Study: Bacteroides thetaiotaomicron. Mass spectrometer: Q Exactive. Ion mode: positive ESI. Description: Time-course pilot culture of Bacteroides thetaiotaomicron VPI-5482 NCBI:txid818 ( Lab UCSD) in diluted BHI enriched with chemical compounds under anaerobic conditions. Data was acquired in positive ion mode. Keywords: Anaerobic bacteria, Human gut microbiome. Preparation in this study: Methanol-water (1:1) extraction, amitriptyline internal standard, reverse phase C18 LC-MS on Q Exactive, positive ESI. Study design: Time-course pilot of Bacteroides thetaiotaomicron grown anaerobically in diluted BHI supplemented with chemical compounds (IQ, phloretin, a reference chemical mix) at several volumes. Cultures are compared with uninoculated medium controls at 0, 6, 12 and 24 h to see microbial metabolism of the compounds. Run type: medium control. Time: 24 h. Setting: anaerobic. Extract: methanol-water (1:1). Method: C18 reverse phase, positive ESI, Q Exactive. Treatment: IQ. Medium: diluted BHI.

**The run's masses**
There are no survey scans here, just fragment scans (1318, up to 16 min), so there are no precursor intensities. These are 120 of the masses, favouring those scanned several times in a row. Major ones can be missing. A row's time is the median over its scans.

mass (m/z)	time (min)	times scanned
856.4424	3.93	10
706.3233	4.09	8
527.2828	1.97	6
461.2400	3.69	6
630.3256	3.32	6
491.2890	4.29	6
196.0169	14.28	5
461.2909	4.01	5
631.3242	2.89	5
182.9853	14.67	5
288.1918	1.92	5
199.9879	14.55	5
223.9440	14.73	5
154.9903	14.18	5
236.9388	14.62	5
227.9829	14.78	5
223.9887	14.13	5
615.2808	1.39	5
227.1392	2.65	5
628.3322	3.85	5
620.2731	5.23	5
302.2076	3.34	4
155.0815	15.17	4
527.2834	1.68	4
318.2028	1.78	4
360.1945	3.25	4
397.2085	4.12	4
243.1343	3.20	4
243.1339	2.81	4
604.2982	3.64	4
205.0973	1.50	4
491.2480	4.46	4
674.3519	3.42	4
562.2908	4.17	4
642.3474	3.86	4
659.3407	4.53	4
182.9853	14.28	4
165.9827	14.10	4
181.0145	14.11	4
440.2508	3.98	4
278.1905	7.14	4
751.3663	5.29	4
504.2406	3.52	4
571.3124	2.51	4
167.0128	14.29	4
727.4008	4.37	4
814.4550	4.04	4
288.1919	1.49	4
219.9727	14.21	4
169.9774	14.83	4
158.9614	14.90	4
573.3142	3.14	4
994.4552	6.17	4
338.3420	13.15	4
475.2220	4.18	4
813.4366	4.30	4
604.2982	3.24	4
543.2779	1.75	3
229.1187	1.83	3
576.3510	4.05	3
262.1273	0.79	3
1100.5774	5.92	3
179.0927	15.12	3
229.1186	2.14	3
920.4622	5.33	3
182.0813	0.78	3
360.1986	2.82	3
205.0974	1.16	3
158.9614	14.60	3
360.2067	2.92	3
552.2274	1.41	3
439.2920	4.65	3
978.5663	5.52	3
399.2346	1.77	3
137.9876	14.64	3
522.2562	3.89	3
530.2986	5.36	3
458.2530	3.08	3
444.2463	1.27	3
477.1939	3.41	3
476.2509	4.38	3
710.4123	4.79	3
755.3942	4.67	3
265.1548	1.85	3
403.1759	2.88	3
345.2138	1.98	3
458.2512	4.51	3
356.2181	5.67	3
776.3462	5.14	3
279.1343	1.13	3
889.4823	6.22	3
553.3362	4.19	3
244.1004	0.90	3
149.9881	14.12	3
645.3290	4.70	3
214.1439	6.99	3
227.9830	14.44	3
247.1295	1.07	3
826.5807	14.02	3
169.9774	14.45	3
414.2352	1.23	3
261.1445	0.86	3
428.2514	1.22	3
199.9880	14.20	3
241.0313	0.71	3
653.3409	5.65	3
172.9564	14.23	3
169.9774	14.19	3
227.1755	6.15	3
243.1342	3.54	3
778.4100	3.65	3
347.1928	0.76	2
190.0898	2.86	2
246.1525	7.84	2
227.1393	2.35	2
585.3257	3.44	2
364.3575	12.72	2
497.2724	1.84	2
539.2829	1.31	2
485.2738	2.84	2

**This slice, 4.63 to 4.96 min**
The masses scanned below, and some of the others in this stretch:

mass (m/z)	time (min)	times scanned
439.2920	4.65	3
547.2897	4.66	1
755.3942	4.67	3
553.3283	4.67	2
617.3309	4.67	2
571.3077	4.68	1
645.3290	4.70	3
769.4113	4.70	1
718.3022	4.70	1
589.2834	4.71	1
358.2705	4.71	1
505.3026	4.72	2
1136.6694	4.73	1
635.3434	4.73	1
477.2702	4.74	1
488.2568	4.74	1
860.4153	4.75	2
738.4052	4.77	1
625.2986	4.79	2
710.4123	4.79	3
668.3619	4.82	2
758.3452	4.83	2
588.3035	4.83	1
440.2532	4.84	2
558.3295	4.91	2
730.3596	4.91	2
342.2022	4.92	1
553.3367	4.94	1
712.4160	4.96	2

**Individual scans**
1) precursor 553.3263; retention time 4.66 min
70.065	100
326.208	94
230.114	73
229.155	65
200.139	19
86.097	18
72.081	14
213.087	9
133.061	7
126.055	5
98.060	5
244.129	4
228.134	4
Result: Low-mass fragments fit 126.055 C6H8NO2+, 86.097 C5H12N+, 72.081 C4H10N+, 70.065 C4H8N+. Often a marker: 86.097 (leucine or isoleucine immonium), 70.065 (proline immonium); isomers are possible.

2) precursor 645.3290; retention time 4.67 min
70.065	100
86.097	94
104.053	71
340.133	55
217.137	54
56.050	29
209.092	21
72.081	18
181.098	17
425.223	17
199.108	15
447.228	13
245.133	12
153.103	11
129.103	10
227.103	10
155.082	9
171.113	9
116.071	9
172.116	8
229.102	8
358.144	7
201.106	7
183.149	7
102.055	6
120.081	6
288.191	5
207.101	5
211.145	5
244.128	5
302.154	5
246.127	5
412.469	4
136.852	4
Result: Tentative composition C28H49N6O9S+. Confidence 0.59.
Structure candidates for C28H48N6O9S [M+H]+, most likely first: CCC(C)C(NC(=O)C(CCSC)NC(=O)C1CCCN1C(=O)C(N)CCC(=O)O)C(=O)NCC(=O)NC(C(=O)O)C(C)C, p=19%; something else, p=81%
Peak formulas, by exact mass: 358.144: C15H24N3O5S+; 288.191: C13H26N3O4+; 246.127: C10H20N3O2S+; 227.103: C10H15N2O4+; 217.137: C10H21N2OS+; 211.145: C11H19N2O2+; 209.092: C10H13N2O3+; 207.101: C12H15O3+; 201.106: C9H17N2OS+; 199.108: C9H15N2O3+; 183.149: C10H19N2O+; 181.098: C9H13N2O2+; 172.116: C9H18NS+; 171.113: C8H15N2O2+; 155.082: C7H11N2O2+; 153.103: C8H13N2O+; 129.103: C6H13N2O+; 120.081: C8H10N+; 116.071: C5H10NO2+; 104.053: C4H10NS+; 102.055: C4H8NO2+; 86.097: C5H12N+; 72.081: C4H10N+; 70.065: C4H8N+; 56.050: C3H6N+

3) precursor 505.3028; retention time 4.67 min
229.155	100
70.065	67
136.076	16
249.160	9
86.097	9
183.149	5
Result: [M+H]+ of C26H40N4O6; a weak lead is CCC(C)C(NC(=O)C1CCCN1C(=O)C(NC(=O)C(N)Cc1ccc(O)cc1)C(C)CC)C(=O)O or something close to it. Confidence 0.53.
Peak formulas, by exact mass: 249.160: C14H21N2O2+; 229.155: C11H21N2O3+; 183.149: C10H19N2O+; 136.076: C8H10NO+; 86.097: C5H12N+; 70.065: C4H8N+

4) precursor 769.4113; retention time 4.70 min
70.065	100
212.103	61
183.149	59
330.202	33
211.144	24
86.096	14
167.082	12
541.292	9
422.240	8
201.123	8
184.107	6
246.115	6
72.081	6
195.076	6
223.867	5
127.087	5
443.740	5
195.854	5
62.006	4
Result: Ion C34H57N8O12+, likely [M+H]+ of C34H56N8O12; structure open. Confidence 0.79.
Peak formulas, by exact mass: 330.202: C15H28N3O5+; 212.103: C9H14N3O3+; 211.144: C11H19N2O2+; 201.123: C9H17N2O3+; 195.076: C9H11N2O3+; 184.107: C8H14N3O2+; 183.149: C10H19N2O+; 167.082: C8H11N2O2+; 127.087: C6H11N2O+; 86.096: C5H12N+; 72.081: C4H10N+; 70.065: C4H8N+

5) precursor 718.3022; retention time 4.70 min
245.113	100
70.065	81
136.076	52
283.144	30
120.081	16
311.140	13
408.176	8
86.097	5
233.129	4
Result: Low-mass fragments fit 136.076 C8H10NO+, 120.081 C8H10N+, 70.065 C4H8N+. Often a marker: 136.076 (tyrosine immonium), 120.081 (phenylalanine immonium), 70.065 (proline immonium); isomers are possible.

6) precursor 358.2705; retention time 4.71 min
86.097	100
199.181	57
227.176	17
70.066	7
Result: Ion C18H36N3O4+, likely [M+H]+ of C18H35N3O4; structure open. Confidence 0.99.
Structure candidates for C18H35N3O4 [M+H]+, most likely first: Leu-leu-leu, CC(C)CC(N)C(=O)NC(CC(C)C)C(=O)NC(CC(C)C)C(=O)O, p=15%; Ile-Ile-Ile, CCC(C)C(N)C(=O)NC(C(=O)NC(C(=O)O)C(C)CC)C(C)CC, p=4%; something else, p=81%
Peak formulas, by exact mass: 227.176: C12H23N2O2+ (C6H13NO2 lost); 199.181: C11H23N2O+ (C7H13NO3 lost); 86.097: C5H12N+; 70.066: C4H8N+

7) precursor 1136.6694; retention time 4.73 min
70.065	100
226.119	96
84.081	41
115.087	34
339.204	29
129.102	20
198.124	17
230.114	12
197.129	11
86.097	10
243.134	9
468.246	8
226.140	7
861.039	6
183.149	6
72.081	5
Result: Low-mass fragments fit 129.102 C6H13N2O+, 115.087 C5H11N2O+, 86.097 C5H12N+, 84.081 C5H10N+, 72.081 C4H10N+, 70.065 C4H8N+. Often a marker: 84.081 (lysine or pipecolate immonium), 70.065 (proline immonium); isomers are possible.

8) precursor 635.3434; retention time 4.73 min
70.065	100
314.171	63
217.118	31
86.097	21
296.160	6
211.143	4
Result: Ion C30H47N6O9+, likely [M+H]+ of C30H46N6O9; structure open. Confidence 0.78.
Structure candidates for C30H46N6O9 [M+H]+, most likely first: CC(C)CC(NC(=O)C1CCCN1C(=O)C1CCC(=O)N1)C(=O)N1CCCC1C(=O)N1CCCC1C(=O)NC(C(=O)O)C(C)O (in silico), p=12%; something else, p=88%
Peak formulas, by exact mass: 314.171: C14H24N3O5+; 296.160: C14H22N3O4+; 217.118: C9H17N2O4+; 86.097: C5H12N+; 70.065: C4H8N+

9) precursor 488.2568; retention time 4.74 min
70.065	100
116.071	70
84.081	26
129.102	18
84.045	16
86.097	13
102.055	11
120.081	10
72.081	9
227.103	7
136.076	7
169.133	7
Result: Low-mass fragments fit 169.133 C9H17N2O+, 136.076 C8H10NO+, 129.102 C6H13N2O+, 120.081 C8H10N+, 116.071 C5H10NO2+, 102.055 C4H8NO2+, 86.097 C5H12N+, 84.081 C5H10N+, 84.045 C4H6NO+, 72.081 C4H10N+, 70.065 C4H8N+. Often a marker: 84.081 (lysine or pipecolate immonium), 84.045 (glutamate or glutamine fragment), 70.065 (proline immonium); isomers are possible.

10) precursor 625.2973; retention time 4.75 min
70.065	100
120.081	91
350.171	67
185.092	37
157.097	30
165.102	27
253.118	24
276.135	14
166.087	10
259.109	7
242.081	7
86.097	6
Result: [M+H]+ of C31H40N6O8; a weak lead is NC(=O)CCC(NC(=O)C(N)Cc1ccccc1)C(=O)N1CCCC1C(=O)NC(CO)C(=O)NC(Cc1ccccc1)C(=O)O or something close to it. Confidence 0.62.
Peak formulas, by exact mass: 350.171: C17H24N3O5+; 276.135: C14H18N3O3+; 253.118: C12H17N2O4+; 242.081: C14H12NO3+; 185.092: C8H13N2O3+; 166.087: C9H12NO2+; 165.102: C9H13N2O+; 157.097: C7H13N2O2+; 120.081: C8H10N+; 86.097: C5H12N+; 70.065: C4H8N+

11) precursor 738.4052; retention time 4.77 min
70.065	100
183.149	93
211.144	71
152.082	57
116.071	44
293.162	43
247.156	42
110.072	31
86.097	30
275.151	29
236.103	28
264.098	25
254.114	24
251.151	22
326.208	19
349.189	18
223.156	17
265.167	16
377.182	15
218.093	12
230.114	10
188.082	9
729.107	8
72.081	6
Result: Ion C34H56N7O11+, likely [M+H]+ of C34H55N7O11; structure open. Confidence 0.75.
Structure candidates for C34H55N7O11 [M+H]+, most likely first: CC(C)CC(NC(=O)C1CCCN1C(=O)C(CC(C)C)NC(=O)C(Cc1cnc[nH]1)NCC(=O)C(O)C(O)C(O)CO)C(=O)N1CCCC1C(=O)O (in silico), p=13%; something else, p=87%
Peak formulas, by exact mass: 377.182: C18H25N4O5+; 293.162: C14H21N4O3+; 275.151: C14H19N4O2+; 265.167: C15H23NO3+•; 254.114: C11H16N3O4+; 247.156: C13H19N4O+; 236.103: C11H14N3O3+; 223.156: C11H19N4O+; 218.093: C11H12N3O2+; 211.144: C11H19N2O2+; 188.082: C10H10N3O+; 183.149: C10H19N2O+; 152.082: C7H10N3O+; 116.071: C5H10NO2+; 110.072: C5H8N3+; 86.097: C5H12N+; 72.081: C4H10N+; 70.065: C4H8N+

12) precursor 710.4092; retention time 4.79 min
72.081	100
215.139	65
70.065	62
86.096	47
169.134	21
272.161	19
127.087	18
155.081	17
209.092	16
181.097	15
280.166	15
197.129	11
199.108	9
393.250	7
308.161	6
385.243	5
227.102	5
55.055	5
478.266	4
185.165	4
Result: Likely CC(C)CC(NC(=O)C(NC(=O)C1CCCN1C(=O)C(N)CCC(=O)O)C(C)C)C(=O)NCC(=O)N1CCCC1C(=O)NC(C(=O)O)C(C)C or a close isomer (C33H55N7O10, [M+H]+). Confidence 0.74.
Peak formulas, by exact mass: 385.243: C17H37O9+; 308.161: C15H22N3O4+; 280.166: C14H22N3O3+; 272.161: C12H22N3O4+; 227.102: C10H15N2O4+; 215.139: C10H19N2O3+; 209.092: C10H13N2O3+; 199.108: C9H15N2O3+; 197.129: C10H17N2O2+; 185.165: C10H21N2O+; 181.097: C9H13N2O2+; 169.134: C9H17N2O+; 155.081: C7H11N2O2+; 127.087: C6H11N2O+; 86.096: C5H12N+; 72.081: C4H10N+; 70.065: C4H8N+; 55.055: C4H7+

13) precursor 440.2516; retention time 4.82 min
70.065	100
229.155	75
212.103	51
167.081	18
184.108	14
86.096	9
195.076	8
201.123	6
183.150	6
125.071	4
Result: Tentative composition C20H34N5O6+. A better scan would help confirm this. Confidence 0.71.
Peak formulas, by exact mass: 229.155: C11H21N2O3+; 212.103: C9H14N3O3+; 201.123: C9H17N2O3+; 195.076: C9H11N2O3+; 184.108: C8H14N3O2+; 183.150: C10H19N2O+; 167.081: C8H11N2O2+; 125.071: C6H9N2O+; 86.096: C5H12N+; 70.065: C4H8N+

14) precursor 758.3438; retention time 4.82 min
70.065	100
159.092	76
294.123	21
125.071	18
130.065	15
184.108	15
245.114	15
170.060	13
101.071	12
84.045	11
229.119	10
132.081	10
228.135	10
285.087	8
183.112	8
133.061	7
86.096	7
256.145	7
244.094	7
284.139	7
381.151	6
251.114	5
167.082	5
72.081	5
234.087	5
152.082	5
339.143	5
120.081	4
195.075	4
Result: Tentative composition C34H48N9O11+. Confidence 0.75.
Peak formulas, by exact mass: 294.123: C17H16N3O2+; 285.087: C15H13N2O4+; 284.139: C16H18N3O2+; 256.145: C15H18N3O+; 251.114: C11H15N4O3+; 245.114: C10H17N2O5+; 244.094: C10H10N7O+; 234.087: C11H12N3O3+; 228.135: C10H18N3O3+; 184.108: C8H14N3O2+; 183.112: C9H15N2O2+; 170.060: C11H8NO+; 167.082: C8H11N2O2+; 159.092: C10H11N2+; 152.082: C7H10N3O+; 133.061: C4H9N2O3+; 132.081: C9H10N+; 130.065: C9H8N+; 125.071: C6H9N2O+; 120.081: C8H10N+; 101.071: C4H9N2O+; 86.096: C5H12N+; 84.045: C4H6NO+; 72.081: C4H10N+; 70.065: C4H8N+

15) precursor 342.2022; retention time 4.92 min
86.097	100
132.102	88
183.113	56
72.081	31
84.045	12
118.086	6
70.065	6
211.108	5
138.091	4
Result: Ion C16H28N3O5+, likely [M+H]+ of C16H27N3O5; structure open. Confidence 0.83.
Structure candidates for C16H27N3O5 [M+H]+, most likely first: CC(C)CC(NC(=O)C(NC(=O)C1CCC(=O)N1)C(C)C)C(=O)O (in silico), p=9%; CCC(C)C(NC(=O)C(NC(=O)C1CCC(=O)N1)C(C)C)C(=O)O (in silico), p=4%; something else, p=87%
Peak formulas, by exact mass: 211.108: C10H15N2O3+ (C6H13NO2 lost); 183.113: C9H15N2O2+ (C7H13NO3 lost); 138.091: C8H12NO+; 132.102: C6H14NO2+; 118.086: C5H12NO2+; 86.097: C5H12N+; 84.045: C4H6NO+; 72.081: C4H10N+; 70.065: C4H8N+

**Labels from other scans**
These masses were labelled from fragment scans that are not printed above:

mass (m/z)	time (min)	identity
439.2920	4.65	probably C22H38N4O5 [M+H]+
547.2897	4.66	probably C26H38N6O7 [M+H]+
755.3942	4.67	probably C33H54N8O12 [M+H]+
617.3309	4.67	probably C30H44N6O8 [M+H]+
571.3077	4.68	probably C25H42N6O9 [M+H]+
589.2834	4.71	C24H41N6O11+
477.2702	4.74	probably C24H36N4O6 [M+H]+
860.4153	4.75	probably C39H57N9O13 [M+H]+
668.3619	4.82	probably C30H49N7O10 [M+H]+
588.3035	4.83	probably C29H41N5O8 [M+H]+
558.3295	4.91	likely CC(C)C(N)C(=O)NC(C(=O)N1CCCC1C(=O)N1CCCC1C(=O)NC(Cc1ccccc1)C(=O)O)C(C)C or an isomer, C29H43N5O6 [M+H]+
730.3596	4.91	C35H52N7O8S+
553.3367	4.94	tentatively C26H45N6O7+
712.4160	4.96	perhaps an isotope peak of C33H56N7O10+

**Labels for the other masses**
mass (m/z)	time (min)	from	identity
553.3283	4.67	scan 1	not assigned
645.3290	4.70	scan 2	tentatively C28H49N6O9S+
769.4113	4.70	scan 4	probably C34H56N8O12 [M+H]+
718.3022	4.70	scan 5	not assigned
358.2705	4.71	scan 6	probably C18H35N3O4 [M+H]+
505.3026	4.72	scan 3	tentatively CCC(C)C(NC(=O)C1CCCN1C(=O)C(NC(=O)C(N)Cc1ccc(O)cc1)C(C)CC)C(=O)O or an isomer, C26H40N4O6 [M+H]+
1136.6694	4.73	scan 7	not assigned
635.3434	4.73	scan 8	probably C30H46N6O9 [M+H]+
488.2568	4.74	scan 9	not assigned
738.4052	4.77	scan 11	probably C34H55N7O11 [M+H]+
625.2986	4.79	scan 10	tentatively NC(=O)CCC(NC(=O)C(N)Cc1ccccc1)C(=O)N1CCCC1C(=O)NC(CO)C(=O)NC(Cc1ccccc1)C(=O)O or an isomer, C31H40N6O8 [M+H]+
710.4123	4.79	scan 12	likely CC(C)CC(NC(=O)C(NC(=O)C1CCCN1C(=O)C(N)CCC(=O)O)C(C)C)C(=O)NCC(=O)N1CCCC1C(=O)NC(C(=O)O)C(C)C or an isomer, C33H55N7O10 [M+H]+
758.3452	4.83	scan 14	tentatively C34H48N9O11+
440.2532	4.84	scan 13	tentatively C20H34N5O6+
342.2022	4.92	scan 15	probably C16H27N3O5 [M+H]+